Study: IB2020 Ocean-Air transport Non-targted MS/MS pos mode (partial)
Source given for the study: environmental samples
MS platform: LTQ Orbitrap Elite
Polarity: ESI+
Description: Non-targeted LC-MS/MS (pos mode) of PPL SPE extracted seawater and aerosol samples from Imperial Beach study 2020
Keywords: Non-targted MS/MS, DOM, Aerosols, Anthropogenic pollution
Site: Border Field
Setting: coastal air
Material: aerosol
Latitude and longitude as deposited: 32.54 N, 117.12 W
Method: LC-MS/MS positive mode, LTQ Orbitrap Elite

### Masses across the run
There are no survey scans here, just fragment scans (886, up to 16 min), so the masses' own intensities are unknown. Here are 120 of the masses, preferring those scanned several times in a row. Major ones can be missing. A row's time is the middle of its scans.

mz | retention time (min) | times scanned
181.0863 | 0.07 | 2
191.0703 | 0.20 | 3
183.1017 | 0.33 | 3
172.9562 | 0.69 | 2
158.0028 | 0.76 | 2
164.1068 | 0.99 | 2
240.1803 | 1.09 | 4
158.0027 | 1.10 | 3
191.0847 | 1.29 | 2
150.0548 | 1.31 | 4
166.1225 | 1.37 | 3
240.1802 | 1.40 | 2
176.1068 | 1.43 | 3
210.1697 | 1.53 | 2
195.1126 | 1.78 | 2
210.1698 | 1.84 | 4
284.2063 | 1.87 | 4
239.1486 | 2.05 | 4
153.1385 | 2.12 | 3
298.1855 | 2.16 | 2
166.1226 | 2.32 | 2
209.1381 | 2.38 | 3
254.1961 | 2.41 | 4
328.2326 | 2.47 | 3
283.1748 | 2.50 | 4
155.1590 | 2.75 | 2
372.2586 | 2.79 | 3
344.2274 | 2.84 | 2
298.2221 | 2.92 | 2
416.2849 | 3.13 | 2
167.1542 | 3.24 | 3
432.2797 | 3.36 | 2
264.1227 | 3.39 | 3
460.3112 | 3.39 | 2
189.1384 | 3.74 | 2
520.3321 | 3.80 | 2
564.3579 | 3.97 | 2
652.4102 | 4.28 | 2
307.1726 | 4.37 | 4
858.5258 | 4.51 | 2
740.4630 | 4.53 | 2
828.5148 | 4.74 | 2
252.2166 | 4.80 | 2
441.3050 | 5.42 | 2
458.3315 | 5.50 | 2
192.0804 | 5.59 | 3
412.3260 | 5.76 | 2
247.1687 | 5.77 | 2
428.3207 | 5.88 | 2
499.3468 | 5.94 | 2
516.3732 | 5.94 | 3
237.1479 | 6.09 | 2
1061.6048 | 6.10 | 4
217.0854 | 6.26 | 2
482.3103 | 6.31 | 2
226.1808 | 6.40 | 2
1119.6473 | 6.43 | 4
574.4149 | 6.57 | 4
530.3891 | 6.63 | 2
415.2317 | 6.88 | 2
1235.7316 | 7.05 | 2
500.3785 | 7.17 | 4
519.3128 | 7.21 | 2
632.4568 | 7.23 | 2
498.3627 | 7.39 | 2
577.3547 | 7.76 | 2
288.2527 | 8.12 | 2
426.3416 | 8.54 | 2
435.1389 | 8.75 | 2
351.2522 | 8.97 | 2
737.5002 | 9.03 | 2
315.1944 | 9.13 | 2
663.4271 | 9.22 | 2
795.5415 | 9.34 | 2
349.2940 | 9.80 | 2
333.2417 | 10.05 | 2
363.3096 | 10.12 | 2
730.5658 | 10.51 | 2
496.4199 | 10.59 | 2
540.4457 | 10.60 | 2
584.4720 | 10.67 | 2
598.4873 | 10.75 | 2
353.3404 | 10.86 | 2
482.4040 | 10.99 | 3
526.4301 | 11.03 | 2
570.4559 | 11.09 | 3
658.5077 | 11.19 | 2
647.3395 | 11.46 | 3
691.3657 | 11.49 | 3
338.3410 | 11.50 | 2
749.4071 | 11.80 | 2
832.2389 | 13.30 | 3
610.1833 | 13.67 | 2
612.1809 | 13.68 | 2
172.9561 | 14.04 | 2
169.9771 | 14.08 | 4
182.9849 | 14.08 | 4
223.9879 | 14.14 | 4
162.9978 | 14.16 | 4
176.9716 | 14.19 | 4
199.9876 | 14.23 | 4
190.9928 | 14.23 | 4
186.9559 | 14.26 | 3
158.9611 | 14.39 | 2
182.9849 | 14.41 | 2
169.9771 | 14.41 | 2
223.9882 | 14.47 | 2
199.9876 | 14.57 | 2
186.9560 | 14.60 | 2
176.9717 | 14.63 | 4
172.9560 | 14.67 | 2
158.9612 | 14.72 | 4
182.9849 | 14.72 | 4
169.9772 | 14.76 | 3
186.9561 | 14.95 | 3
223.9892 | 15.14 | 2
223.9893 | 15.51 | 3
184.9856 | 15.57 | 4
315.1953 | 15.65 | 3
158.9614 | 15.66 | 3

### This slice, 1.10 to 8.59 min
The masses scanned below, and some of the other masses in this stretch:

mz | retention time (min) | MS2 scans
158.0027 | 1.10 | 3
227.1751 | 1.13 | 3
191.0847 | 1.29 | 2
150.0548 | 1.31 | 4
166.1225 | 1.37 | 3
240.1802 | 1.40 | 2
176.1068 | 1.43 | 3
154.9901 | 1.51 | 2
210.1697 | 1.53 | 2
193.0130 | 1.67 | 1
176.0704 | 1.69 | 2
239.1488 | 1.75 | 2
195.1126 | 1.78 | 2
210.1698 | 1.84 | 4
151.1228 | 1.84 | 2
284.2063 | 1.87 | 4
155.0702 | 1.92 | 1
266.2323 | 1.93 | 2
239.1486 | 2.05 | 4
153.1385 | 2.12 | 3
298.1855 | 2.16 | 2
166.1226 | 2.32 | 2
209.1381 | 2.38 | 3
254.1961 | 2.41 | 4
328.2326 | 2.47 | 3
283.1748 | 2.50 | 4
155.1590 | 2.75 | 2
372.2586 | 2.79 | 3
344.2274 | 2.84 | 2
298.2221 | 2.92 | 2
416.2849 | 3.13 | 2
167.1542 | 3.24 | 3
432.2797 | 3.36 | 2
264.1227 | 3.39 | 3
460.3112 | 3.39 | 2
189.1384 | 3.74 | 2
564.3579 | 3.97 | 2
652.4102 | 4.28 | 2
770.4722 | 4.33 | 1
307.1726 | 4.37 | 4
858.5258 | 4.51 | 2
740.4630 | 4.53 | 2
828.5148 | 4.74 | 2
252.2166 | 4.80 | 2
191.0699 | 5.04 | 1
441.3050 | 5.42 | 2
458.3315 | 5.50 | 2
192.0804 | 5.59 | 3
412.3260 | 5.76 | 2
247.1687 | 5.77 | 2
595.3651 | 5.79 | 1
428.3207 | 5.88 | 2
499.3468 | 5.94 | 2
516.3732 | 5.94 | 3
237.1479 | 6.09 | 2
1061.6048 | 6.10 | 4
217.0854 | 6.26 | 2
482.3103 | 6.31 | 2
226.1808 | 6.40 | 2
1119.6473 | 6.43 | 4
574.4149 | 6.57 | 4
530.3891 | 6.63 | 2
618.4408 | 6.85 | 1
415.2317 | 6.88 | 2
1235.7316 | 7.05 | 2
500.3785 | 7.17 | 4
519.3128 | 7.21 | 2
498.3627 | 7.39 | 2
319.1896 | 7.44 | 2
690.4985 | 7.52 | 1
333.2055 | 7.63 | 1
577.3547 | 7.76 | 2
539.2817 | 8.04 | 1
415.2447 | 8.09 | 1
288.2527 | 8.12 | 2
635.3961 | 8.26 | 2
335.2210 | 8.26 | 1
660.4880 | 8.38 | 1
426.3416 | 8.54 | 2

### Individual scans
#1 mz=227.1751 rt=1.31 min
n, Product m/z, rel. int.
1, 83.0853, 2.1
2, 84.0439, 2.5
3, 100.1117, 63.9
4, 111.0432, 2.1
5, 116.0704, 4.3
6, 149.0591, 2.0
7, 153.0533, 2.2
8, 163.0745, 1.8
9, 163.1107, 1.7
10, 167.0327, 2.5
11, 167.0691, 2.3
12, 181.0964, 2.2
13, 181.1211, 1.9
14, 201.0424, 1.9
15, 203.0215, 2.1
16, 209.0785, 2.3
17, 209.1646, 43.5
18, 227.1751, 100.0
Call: Likely formula C12H22N2O2 ([M+H]+, ion C12H23N2O2+). Estimated probability 0.80.
Fragment ions:
  227.1751 C12H23N2O2+ (precursor)
  209.1646 C12H21N2O+ (H2O lost)
  116.0704 C5H10NO2+
  100.1117 C6H14N+
Chance of each structure for C12H22N2O2 [M+H]+:
  36% 1,8-diazacyclotetradecane-2,7-dione, O=C1CCCCC(=O)NCCCCCCN1
  64% not listed

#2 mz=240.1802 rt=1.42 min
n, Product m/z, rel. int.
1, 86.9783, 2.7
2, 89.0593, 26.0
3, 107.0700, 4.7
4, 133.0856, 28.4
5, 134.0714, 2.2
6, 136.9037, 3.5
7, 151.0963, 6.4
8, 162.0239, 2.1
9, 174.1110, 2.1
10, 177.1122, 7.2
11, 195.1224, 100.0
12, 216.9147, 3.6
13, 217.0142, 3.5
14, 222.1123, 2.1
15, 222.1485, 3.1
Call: Likely 3,6,9,12-Tetraoxatetradecan-1-ol, CCOCCOCCOCCOCCO (C10H22O5, [M+NH4]+). Estimated probability 0.71. Class: Organooxygen compounds.
Fragment ions:
  195.1224 C8H19O5+ (C2H7N lost)
  177.1122 C8H17O4+
  151.0963 C6H15O4+ (piece *OCCOCCOCCO)
  107.0700 C4H11O3+ (piece *OCCOCCO)
  89.0593 C4H9O2+
Chance of each structure for C10H22O5 [M+NH4]+:
  71% 3,6,9,12-Tetraoxatetradecan-1-ol, CCOCCOCCOCCOCCO
  29% not listed

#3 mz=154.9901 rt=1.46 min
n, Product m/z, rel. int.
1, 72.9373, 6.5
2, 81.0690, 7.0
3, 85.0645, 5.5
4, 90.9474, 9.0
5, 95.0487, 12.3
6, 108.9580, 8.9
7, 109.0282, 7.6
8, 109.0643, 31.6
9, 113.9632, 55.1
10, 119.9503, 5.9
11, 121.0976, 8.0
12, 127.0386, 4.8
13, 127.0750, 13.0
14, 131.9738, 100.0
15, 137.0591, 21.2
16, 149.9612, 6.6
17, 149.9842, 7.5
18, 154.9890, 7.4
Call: Likely inorganic or metal-containing ion. Estimated probability 0.80.

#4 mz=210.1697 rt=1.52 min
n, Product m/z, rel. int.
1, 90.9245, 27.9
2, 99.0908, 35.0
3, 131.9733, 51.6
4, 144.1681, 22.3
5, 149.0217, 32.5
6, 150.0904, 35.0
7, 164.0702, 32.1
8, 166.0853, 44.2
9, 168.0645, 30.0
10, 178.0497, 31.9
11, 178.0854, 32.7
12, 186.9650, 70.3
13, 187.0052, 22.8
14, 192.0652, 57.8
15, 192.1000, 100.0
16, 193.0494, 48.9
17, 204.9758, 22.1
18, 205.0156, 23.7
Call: No confident formula. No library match.

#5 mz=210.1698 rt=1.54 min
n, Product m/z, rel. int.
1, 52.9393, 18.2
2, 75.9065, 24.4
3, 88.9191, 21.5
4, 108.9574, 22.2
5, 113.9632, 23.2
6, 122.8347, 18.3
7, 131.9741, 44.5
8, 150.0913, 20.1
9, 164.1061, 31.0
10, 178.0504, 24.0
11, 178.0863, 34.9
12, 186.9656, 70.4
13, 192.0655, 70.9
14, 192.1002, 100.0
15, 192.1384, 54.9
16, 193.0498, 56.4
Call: No confident formula. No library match.

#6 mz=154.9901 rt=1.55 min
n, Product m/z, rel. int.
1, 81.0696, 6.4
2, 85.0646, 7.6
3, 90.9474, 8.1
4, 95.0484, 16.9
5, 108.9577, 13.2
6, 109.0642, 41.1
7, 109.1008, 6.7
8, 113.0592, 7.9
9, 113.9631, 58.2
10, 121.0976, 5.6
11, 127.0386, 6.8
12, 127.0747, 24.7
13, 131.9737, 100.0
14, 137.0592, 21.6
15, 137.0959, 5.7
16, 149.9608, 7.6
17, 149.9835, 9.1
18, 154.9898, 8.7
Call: Likely inorganic or metal-containing ion. Estimated probability 0.80.

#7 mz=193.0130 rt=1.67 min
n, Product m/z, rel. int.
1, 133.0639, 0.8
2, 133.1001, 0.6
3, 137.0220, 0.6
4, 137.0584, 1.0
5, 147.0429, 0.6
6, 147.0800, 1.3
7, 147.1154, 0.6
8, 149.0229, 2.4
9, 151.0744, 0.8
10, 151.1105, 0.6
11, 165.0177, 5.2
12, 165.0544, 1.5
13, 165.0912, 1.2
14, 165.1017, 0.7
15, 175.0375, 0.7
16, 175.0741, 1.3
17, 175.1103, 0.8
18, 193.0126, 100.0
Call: Ion formula probably C9H5O5+. A better scan would help confirm this.

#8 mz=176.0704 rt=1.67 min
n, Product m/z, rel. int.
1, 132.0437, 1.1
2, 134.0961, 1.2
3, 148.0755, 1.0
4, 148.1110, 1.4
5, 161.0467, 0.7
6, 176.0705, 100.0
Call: Likely formula C10H9NO2 ([M+H]+, ion C10H10NO2+). Estimated probability 0.74.
Fragment ions:
  176.0705 C10H10NO2+ (precursor)
  161.0467 C9H7NO2+•
  148.0755 C9H10NO+ (CO lost)
  132.0437 C8H6NO+ (C2H4O lost)
Chance of each structure for C10H9NO2 [M+H]+:
  28% 6-methoxy-8aH-isoquinolin-1-one, COC1=CC2=CC=NC(=O)C2C=C1
  10% 6-methyl-1,8a-dihydroquinoline-5,8-dione, CC1=CC(=O)C2NC=CC=C2C1=O
  6% 7-methoxy-8aH-isoquinolin-1-one, COC1=CC2C(=O)N=CC=C2C=C1
  56% not listed

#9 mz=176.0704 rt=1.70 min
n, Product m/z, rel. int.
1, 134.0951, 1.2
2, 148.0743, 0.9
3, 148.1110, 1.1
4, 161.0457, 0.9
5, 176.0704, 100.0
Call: Ion formula probably C10H10NO2+. A better scan would help confirm this.

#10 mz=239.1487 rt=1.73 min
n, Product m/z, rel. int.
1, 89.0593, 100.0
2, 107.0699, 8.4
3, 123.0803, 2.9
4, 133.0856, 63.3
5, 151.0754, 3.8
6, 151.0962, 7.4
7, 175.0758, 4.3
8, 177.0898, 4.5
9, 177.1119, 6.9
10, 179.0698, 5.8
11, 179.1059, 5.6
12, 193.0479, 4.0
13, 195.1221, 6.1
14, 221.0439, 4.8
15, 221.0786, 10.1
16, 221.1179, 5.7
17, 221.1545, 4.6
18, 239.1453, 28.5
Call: [M+H]+ of C10H22O6; probably pentaethylene glycol, OCCOCCOCCOCCOCCO or a near isomer. Estimated probability 0.79. Class: Organooxygen compounds.
Fragment ions:
  195.1221 C8H19O5+ (C2H4O lost)
  177.1119 C8H17O4+ (C2H6O2 lost)
  151.0962 C6H15O4+ (C4H8O2 lost)
  133.0856 C6H13O3+
  107.0699 C4H11O3+
  89.0593 C4H9O2+
Chance of each structure for C10H22O6 [M+H]+:
  49% pentaethylene glycol, OCCOCCOCCOCCOCCO
  51% not listed

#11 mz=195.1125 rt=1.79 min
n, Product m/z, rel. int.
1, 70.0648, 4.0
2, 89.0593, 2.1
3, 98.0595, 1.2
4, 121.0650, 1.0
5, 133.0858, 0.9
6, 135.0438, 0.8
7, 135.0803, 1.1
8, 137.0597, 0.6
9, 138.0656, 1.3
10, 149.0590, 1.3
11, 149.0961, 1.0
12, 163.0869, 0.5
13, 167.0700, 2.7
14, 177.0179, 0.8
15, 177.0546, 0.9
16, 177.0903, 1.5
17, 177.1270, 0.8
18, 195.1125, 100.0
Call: Ion formula probably C10H15N2O2+. Estimated probability 0.61.
Fragment ions:
  195.1125 C10H15N2O2+ (precursor)
  163.0869 C9H11N2O+ (CH4O lost)
  149.0590 C9H9O2+ (CH6N2 lost)
  137.0597 C8H9O2+ (C2H6N2 lost)
  135.0803 C9H11O+ (CH4N2O lost)
  135.0438 C8H7O2+ (C2H8N2 lost)
  121.0650 C8H9O+ (C2H6N2O lost)
  98.0595 C5H8NO+ (C5H7NO lost)
  70.0648 C4H8N+
Chance of each structure:
  41% O=C1C2CCCN2C(=O)C2CCCN12 as [M+H]+
  4% C=CCC1NC(=O)C2CCCN2C1=O as [M+H]+
  3% Pro-Pro, O=C(O)C1CCCN1C(=O)C1CCCN1 as [M+H-H2O]+
  52% not listed

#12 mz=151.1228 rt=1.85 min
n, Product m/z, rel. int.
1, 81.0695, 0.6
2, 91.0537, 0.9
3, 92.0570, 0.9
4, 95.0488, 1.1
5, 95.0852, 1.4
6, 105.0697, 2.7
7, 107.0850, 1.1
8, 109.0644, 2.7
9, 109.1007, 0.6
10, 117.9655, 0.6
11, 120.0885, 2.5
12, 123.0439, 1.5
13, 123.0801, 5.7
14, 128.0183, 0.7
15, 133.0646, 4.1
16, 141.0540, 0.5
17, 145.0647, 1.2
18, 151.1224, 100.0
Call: Small ions: 109.1007 C8H13+, 107.0850 C8H11+, 105.0697 C8H9+, 95.0852 C7H11+, 91.0537 C7H7+, 81.0695 C6H9+. No confident formula. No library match.

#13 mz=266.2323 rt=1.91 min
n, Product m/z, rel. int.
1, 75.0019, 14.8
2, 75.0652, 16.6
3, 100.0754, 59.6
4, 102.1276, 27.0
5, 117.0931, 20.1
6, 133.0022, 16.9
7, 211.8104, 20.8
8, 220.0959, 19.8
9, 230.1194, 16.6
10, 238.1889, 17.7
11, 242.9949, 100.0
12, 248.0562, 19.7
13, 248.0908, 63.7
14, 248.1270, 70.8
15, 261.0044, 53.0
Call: Small ions: 102.1276 C6H16N+. No confident formula. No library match.

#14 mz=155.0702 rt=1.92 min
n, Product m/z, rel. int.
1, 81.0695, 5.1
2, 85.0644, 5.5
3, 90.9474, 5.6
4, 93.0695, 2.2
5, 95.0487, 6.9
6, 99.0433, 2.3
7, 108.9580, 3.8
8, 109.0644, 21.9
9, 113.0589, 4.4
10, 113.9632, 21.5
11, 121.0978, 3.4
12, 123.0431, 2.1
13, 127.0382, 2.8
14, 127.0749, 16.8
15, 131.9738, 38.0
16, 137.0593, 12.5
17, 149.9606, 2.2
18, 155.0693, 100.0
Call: Ion formula C8H11O3+; adduct and structure open. Estimated probability 0.99.
Fragment ions:
  155.0693 C8H11O3+ (precursor)
  137.0593 C8H9O2+ (H2O lost)
  127.0749 C7H11O2+ (CO lost)
  127.0382 C6H7O3+ (C2H4 lost)
  123.0431 C7H7O2+ (CH4O lost)
  113.0589 C6H9O2+ (C2H2O lost)
  109.0644 C7H9O+ (CH2O2 lost)
  99.0433 C5H7O2+ (C3H4O lost)
  95.0487 C6H7O+ (C2H4O2 lost)
  93.0695 C7H9+ (CH2O3 lost)
  85.0644 C5H9O+ (C3H2O2 lost)
  81.0695 C6H9+ (C2H2O3 lost)

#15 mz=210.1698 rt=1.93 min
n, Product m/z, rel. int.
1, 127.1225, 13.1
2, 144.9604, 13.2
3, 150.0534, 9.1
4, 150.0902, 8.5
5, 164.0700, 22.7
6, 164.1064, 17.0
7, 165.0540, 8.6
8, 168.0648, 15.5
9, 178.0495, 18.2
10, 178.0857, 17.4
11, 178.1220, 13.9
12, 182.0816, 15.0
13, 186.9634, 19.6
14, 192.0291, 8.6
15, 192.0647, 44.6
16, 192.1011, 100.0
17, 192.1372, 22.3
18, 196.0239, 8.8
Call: Ion formula probably C9H24NO4+. Another ion of the same compound would help confirm this.

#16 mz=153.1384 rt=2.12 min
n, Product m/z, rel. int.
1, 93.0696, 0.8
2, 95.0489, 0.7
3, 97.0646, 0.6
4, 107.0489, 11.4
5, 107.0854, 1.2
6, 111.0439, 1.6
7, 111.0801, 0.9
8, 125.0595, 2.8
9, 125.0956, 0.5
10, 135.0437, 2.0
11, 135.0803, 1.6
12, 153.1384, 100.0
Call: Ion formula probably C9H17N2+. A better scan would help confirm this.

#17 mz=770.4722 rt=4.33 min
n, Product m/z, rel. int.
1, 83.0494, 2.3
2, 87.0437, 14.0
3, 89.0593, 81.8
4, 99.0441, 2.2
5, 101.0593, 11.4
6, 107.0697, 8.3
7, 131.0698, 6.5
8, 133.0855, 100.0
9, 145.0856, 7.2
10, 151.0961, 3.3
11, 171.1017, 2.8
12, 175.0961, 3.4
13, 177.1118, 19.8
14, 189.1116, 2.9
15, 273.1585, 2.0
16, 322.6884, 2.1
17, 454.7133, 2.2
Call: Likely formula C33H68O18 ([M+NH4]+, ion C33H72NO18+). Estimated probability 0.89.
Fragment ions:
  177.1118 C8H17O4+
  145.0856 C7H13O3+
  133.0855 C6H13O3+
  131.0698 C6H11O3+
  107.0697 C4H11O3+
  101.0593 C5H9O2+
  89.0593 C4H9O2+
  87.0437 C4H7O2+
Chance of each structure for C33H68O18 [M+NH4]+:
  13% OCCOCCOCCOCCOCCOCC(COCCOCCOCCOCCOCCO)OCCOCCOCCOCCOCCO
  87% not listed

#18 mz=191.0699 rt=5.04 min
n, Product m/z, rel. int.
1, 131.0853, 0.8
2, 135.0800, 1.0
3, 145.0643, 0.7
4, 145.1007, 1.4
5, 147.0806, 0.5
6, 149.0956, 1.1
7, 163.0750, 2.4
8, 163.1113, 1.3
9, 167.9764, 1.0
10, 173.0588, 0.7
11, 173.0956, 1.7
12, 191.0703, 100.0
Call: Ion formula probably C11H11O3+.

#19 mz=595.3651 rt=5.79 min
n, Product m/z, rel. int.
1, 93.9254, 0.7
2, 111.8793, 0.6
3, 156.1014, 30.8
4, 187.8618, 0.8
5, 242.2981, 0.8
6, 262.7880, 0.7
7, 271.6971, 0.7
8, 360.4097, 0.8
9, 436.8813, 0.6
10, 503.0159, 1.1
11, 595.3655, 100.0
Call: Ion formula probably C27H56NaO12+. Another ion of the same compound would help confirm this.

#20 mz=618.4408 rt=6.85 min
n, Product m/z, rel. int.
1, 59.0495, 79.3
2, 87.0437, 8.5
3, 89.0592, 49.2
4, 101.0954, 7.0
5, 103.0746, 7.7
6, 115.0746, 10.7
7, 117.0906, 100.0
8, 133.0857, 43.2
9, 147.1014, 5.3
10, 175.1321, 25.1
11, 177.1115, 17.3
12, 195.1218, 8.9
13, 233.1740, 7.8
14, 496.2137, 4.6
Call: Likely formula C29H60O12 ([M+NH4]+, ion C29H64NO12+). Estimated probability 0.96.
Fragment ions:
  233.1740 C12H25O4+
  195.1218 C8H19O5+
  177.1115 C8H17O4+
  175.1321 C9H19O3+
  147.1014 C7H15O3+
  133.0857 C6H13O3+
  117.0906 C6H13O2+
  115.0746 C6H11O2+
  103.0746 C5H11O2+
  101.0954 C6H13O+
  89.0592 C4H9O2+
  87.0437 C4H7O2+
  59.0495 C3H7O+
Chance of each structure for C29H60O12 [M+NH4]+:
  16% CC(CO)OCC(C)OCC(C)OCC(C)OCC(C)OCC(C)OCC(C)OCCOCCOCCOCCO (in silico)
  84% not listed

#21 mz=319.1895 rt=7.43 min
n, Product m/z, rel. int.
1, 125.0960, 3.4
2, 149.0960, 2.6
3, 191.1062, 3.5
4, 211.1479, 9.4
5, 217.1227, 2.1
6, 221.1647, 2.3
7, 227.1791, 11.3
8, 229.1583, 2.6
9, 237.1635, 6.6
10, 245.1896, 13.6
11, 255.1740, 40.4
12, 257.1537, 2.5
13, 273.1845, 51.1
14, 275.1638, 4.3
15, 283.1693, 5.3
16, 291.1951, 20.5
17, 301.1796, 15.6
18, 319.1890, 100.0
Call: Ion formula C19H27O4+; adduct and structure open. Estimated probability 1.00.
Fragment ions:
  319.1890 C19H27O4+ (precursor)
  301.1796 C19H25O3+ (H2O lost)
  291.1951 C18H27O3+ (CO lost)
  283.1693 C19H23O2+ (2 H2O lost)
  275.1638 C17H23O3+ (C2H4O lost)
  273.1845 C18H25O2+ (CH2O2 lost)
  257.1537 C17H21O2+ (C2H6O2 lost)
  255.1740 C18H23O+ (CH2O2 + H2O lost)
  245.1896 C17H25O+ (C2H2O3 lost)
  237.1635 C18H21+
  229.1583 C16H21O+ (C3H6O3 lost)
  227.1791 C17H23+ (C2H4O4 lost)
  211.1479 C16H19+
  191.1062 C12H15O2+
  149.0960 C10H13O+
  125.0960 C8H13O+

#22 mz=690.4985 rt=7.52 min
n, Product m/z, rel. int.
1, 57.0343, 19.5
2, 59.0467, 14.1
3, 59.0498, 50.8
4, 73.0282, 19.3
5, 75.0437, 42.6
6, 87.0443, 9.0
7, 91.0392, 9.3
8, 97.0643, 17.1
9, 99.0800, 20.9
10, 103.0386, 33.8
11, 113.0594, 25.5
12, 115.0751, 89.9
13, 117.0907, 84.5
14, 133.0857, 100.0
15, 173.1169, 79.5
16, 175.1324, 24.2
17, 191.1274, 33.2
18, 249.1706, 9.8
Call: Likely formula C33H68O13 ([M+NH4]+, ion C33H72NO13+). Estimated probability 0.92.
Fragment ions:
  191.1274 C9H19O4+
  175.1324 C9H19O3+
  173.1169 C9H17O3+
  133.0857 C6H13O3+
  117.0907 C6H13O2+
  115.0751 C6H11O2+
  113.0594 C6H9O2+
  103.0386 C4H7O3+
  99.0800 C6H11O+
  97.0643 C6H9O+
  91.0392 C3H7O3+
  87.0443 C4H7O2+
  75.0437 C3H7O2+
  73.0282 C3H5O2+
  59.0498 C3H7O+
  57.0343 C3H5O+

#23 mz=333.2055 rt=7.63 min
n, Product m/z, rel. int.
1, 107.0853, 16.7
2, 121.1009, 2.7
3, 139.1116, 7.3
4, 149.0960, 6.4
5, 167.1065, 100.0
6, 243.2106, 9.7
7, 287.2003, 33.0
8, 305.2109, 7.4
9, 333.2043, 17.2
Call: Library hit: 9-hydroxy-7-(2-hydroxypropan-2-yl)-1,4a-dimethyl-2,3,4,9,10,10a-hexahydrophenanthrene-1-carboxylic acid; C20H28O4; [M+H]+; CC(C)(O)c1ccc2c(c1)C(O)CC1C(C)(C(=O)O)CCCC21C. No standard was run, so an isomer is possible. Belongs to Lipids and lipid-like molecules > Prenol lipids.
Fragment ions:
  333.2043 C20H29O4+ (precursor)
  287.2003 C19H27O2+ (CH2O2 lost)
  243.2106 C18H27+ (C2H2O4 lost)
  167.1065 C10H15O2+
  149.0960 C10H13O+
  139.1116 C9H15O+
  121.1009 C9H13+
  107.0853 C8H11+

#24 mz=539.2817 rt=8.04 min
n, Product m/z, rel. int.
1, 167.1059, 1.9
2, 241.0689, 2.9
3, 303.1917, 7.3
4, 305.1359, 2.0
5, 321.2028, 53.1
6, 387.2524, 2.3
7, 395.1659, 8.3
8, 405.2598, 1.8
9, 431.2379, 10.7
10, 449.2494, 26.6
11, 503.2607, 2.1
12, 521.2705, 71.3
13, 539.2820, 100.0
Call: Likely formula C26H44O10 ([M+Na]+, ion C26H44NaO10+). Estimated probability 0.99.
Fragment ions:
  539.2820 C26H44NaO10+ (precursor)
  521.2705 C26H42NaO9+ (H2O lost)
  449.2494 C23H38NaO7+ (C3H6O3 lost)
  431.2379 C23H36NaO6+
  395.1659 C18H28NaO8+
  321.2028 C17H30NaO4+
  303.1917 C17H28NaO3+

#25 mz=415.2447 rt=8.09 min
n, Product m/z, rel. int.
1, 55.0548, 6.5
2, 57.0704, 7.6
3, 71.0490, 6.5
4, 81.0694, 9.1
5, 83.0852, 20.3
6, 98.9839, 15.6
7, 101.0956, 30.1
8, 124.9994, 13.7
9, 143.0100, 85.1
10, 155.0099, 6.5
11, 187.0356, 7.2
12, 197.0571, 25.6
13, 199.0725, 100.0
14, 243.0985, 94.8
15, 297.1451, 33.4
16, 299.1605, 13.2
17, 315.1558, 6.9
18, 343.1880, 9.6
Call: C18H39O8P, [M+H]+, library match (level 2). SMILES CCCCOCCOP(=O)(OCCOCCCC)OCCOCCC(C)O.
Fragment ions:
  343.1880 C14H32O7P+ (C4H8O lost)
  315.1558 C12H28O7P+ (piece *OP(=O)(OCCOCCCC)OCCOCCC(C)O)
  299.1605 C12H28O6P+
  297.1451 C12H26O6P+
  243.0985 C8H20O6P+
  199.0725 C6H16O5P+
  197.0571 C6H14O5P+
  187.0356 C4H12O6P+
  155.0099 C3H8O5P+
  143.0100 C2H8O5P+
  124.9994 C2H6O4P+
  101.0956 C6H13O+ (piece *CCOCCCC)
  98.9839 H4O4P+
  83.0852 C6H11+
  81.0694 C6H9+
  71.0490 C4H7O+
  57.0704 C4H9+ (piece *CCCC)
  55.0548 C4H7+

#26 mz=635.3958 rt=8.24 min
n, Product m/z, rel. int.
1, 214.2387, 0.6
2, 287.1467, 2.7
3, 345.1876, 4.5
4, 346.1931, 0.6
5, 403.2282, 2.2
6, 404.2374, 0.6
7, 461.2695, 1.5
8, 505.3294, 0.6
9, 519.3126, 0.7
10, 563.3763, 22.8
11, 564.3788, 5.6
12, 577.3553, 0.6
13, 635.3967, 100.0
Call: Ion formula probably C30H60NaO12+. Another ion of the same compound would help confirm this. Estimated probability 0.72.
Fragment ions:
  635.3967 C30H60NaO12+ (precursor)
  461.2695 C21H42NaO9+
  403.2282 C18H36NaO8+
  345.1876 C15H30NaO7+

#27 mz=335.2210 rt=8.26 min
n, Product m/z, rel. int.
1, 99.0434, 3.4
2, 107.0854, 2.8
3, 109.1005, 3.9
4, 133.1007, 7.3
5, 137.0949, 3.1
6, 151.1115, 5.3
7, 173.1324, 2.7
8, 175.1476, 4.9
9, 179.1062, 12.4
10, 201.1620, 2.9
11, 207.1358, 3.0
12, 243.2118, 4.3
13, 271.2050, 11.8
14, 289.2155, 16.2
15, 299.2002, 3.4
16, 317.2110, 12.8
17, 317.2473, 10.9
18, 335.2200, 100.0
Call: Ion formula C20H31O4+; adduct and structure open. Estimated probability 1.00.
Fragment ions:
  335.2200 C20H31O4+ (precursor)
  317.2110 C20H29O3+ (H2O lost)
  299.2002 C20H27O2+ (2 H2O lost)
  289.2155 C19H29O2+ (CH2O2 lost)
  271.2050 C19H27O+ (CH2O2 + H2O lost)
  179.1062 C11H15O2+
  175.1476 C13H19+
  173.1324 C13H17+
  151.1115 C10H15O+
  137.0949 C9H13O+
  133.1007 C10H13+
  109.1005 C8H13+
  107.0854 C8H11+
  99.0434 C5H7O2+

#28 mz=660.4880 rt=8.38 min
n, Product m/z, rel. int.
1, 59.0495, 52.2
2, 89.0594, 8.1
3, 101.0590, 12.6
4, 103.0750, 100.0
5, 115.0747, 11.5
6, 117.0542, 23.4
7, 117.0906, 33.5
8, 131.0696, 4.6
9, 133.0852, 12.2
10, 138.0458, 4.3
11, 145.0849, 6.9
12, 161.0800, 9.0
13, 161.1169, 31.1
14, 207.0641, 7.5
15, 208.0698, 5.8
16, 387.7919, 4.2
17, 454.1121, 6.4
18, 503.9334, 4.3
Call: Likely formula C32H66O12 ([M+NH4]+, ion C32H70NO12+). Estimated probability 0.96.
Fragment ions:
  207.0641 C11H11O4+
  161.1169 C8H17O3+
  161.0800 C7H13O4+
  145.0849 C7H13O3+
  133.0852 C6H13O3+
  131.0696 C6H11O3+
  117.0906 C6H13O2+
  117.0542 C5H9O3+
  115.0747 C6H11O2+
  103.0750 C5H11O2+
  101.0590 C5H9O2+
  89.0594 C4H9O2+
  59.0495 C3H7O+

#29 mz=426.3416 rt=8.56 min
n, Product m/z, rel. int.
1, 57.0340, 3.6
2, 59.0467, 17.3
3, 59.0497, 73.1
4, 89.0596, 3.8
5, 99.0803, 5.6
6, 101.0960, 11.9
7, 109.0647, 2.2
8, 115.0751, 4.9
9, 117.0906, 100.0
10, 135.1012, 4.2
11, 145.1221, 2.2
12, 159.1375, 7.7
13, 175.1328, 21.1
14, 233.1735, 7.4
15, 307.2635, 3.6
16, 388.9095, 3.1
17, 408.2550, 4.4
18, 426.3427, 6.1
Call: Likely formula C21H44O7 ([M+NH4]+, ion C21H48NO7+). Estimated probability 0.94.
Fragment ions:
  426.3427 C21H48NO7+ (precursor)
  233.1735 C12H25O4+
  175.1328 C9H19O3+
  159.1375 C9H19O2+
  135.1012 C6H15O3+
  117.0906 C6H13O2+
  115.0751 C6H11O2+
  101.0960 C6H13O+
  99.0803 C6H11O+
  59.0497 C3H7O+
Chance of each structure for C21H44O7 [M+NH4]+:
  12% CC(O)COC(C)COC(C)COC(C)COC(C)COC(C)COC(C)C (in silico)
  9% CC(C)OC(C)COC(C)COC(C)COC(C)COC(C)COC(C)CO
  79% not listed

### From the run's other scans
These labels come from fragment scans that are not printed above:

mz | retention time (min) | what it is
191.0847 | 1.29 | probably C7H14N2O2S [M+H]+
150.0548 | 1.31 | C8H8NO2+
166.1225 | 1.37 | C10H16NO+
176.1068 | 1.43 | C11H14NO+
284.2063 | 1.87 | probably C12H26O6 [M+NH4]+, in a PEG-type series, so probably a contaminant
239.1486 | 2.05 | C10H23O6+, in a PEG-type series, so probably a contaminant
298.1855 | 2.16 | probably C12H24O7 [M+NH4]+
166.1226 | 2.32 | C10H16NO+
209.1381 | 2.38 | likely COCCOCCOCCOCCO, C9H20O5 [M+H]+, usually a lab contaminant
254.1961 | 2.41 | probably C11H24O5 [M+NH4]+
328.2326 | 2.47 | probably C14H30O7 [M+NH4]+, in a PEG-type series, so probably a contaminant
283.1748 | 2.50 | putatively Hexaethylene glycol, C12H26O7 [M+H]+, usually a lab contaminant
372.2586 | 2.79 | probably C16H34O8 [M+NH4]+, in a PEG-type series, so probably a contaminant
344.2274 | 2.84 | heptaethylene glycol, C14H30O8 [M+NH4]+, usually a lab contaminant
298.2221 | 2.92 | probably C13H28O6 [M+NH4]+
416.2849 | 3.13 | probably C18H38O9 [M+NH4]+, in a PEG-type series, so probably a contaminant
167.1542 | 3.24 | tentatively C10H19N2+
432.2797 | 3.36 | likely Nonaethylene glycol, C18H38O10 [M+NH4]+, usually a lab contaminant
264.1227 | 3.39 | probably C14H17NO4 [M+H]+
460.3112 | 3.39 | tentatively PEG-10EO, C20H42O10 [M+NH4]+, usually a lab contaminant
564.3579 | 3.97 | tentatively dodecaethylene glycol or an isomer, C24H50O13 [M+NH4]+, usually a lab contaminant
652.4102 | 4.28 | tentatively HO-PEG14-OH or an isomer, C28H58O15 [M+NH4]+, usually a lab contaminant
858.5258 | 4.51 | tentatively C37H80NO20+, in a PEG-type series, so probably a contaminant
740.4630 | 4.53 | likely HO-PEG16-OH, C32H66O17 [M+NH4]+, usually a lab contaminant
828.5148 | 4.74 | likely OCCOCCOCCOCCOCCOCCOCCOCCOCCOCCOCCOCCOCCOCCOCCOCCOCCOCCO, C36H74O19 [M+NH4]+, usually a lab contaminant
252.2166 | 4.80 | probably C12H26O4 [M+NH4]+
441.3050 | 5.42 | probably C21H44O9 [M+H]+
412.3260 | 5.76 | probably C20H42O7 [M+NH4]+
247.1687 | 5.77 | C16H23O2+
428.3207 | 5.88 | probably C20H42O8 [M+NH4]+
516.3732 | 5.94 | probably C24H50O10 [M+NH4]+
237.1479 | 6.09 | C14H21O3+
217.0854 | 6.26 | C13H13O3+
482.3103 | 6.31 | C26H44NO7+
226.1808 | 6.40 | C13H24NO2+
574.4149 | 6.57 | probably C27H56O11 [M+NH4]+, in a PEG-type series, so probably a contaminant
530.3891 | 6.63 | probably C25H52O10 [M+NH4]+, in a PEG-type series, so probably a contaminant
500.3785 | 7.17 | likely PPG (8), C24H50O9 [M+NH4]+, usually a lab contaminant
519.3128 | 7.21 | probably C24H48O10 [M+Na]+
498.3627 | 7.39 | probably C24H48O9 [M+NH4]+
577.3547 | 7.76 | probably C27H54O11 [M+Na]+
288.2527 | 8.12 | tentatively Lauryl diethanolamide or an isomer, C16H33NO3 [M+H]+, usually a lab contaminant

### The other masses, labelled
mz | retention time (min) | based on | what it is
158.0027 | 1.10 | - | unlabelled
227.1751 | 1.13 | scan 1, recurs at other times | probably C12H22N2O2 [M+H]+ (perhaps background, or a peak's tail)
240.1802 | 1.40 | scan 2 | likely 3,6,9,12-Tetraoxatetradecan-1-ol, C10H22O5 [M+NH4]+, usually a lab contaminant
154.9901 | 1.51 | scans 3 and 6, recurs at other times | probably an inorganic or metal-containing ion (perhaps background, or a peak's tail)
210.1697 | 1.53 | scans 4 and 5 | unlabelled
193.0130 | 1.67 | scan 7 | tentatively C9H5O5+
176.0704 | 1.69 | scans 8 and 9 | probably C10H9NO2 [M+H]+
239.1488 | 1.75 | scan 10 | likely pentaethylene glycol or an isomer, C10H22O6 [M+H]+, usually a lab contaminant
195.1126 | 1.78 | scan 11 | tentatively C10H15N2O2+
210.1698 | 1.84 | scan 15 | tentatively C9H24NO4+
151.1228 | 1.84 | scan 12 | unlabelled
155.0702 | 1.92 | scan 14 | C8H11O3+
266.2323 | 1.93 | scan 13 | unlabelled
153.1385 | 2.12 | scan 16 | tentatively C9H17N2+
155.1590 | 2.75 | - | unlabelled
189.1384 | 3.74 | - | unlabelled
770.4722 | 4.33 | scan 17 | probably C33H68O18 [M+NH4]+, in a PEG-type series, so probably a contaminant
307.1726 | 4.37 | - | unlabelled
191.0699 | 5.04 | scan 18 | tentatively C11H11O3+
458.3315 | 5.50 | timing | probably [M+NH4]+ of the molecule that gives 441.3050 (C21H44O9)
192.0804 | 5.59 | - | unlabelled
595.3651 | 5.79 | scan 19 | tentatively C27H56NaO12+
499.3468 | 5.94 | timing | probably [M+H]+ of the molecule that gives 516.3732 (C24H50O10)
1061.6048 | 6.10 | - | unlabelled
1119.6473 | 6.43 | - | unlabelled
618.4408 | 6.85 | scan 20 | probably C29H60O12 [M+NH4]+, in a PEG-type series, so probably a contaminant
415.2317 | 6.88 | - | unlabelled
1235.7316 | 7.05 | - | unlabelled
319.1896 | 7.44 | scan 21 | C19H27O4+
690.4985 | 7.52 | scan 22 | probably C33H68O13 [M+NH4]+
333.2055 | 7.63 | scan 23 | putatively 9-hydroxy-7-(2-hydroxypropan-2-yl)-1,4a-dimethyl-2,3,4,9,10,10a-hexahydrophenanthrene-1-carboxylic acid, C20H28O4 [M+H]+
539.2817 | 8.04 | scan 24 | probably C26H44O10 [M+Na]+
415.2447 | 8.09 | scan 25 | putatively CCCCOCCOP(=O)(OCCOCCCC)OCCOCCC(C)O, C18H39O8P [M+H]+, usually a lab contaminant
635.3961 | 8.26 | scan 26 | tentatively C30H60NaO12+
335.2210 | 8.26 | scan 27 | C20H31O4+
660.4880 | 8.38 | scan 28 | probably C32H66O12 [M+NH4]+
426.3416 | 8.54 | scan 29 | probably C21H44O7 [M+NH4]+

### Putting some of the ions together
- At 5.42 min, 2 masses probably come from one molecule, C21H44O9: 441.3050 [M+H]+ and 458.3315 [M+NH4]+.
- At 5.94 min, 2 masses probably come from one molecule, C24H50O10: 516.3732 [M+NH4]+ and 499.3468 [M+H]+.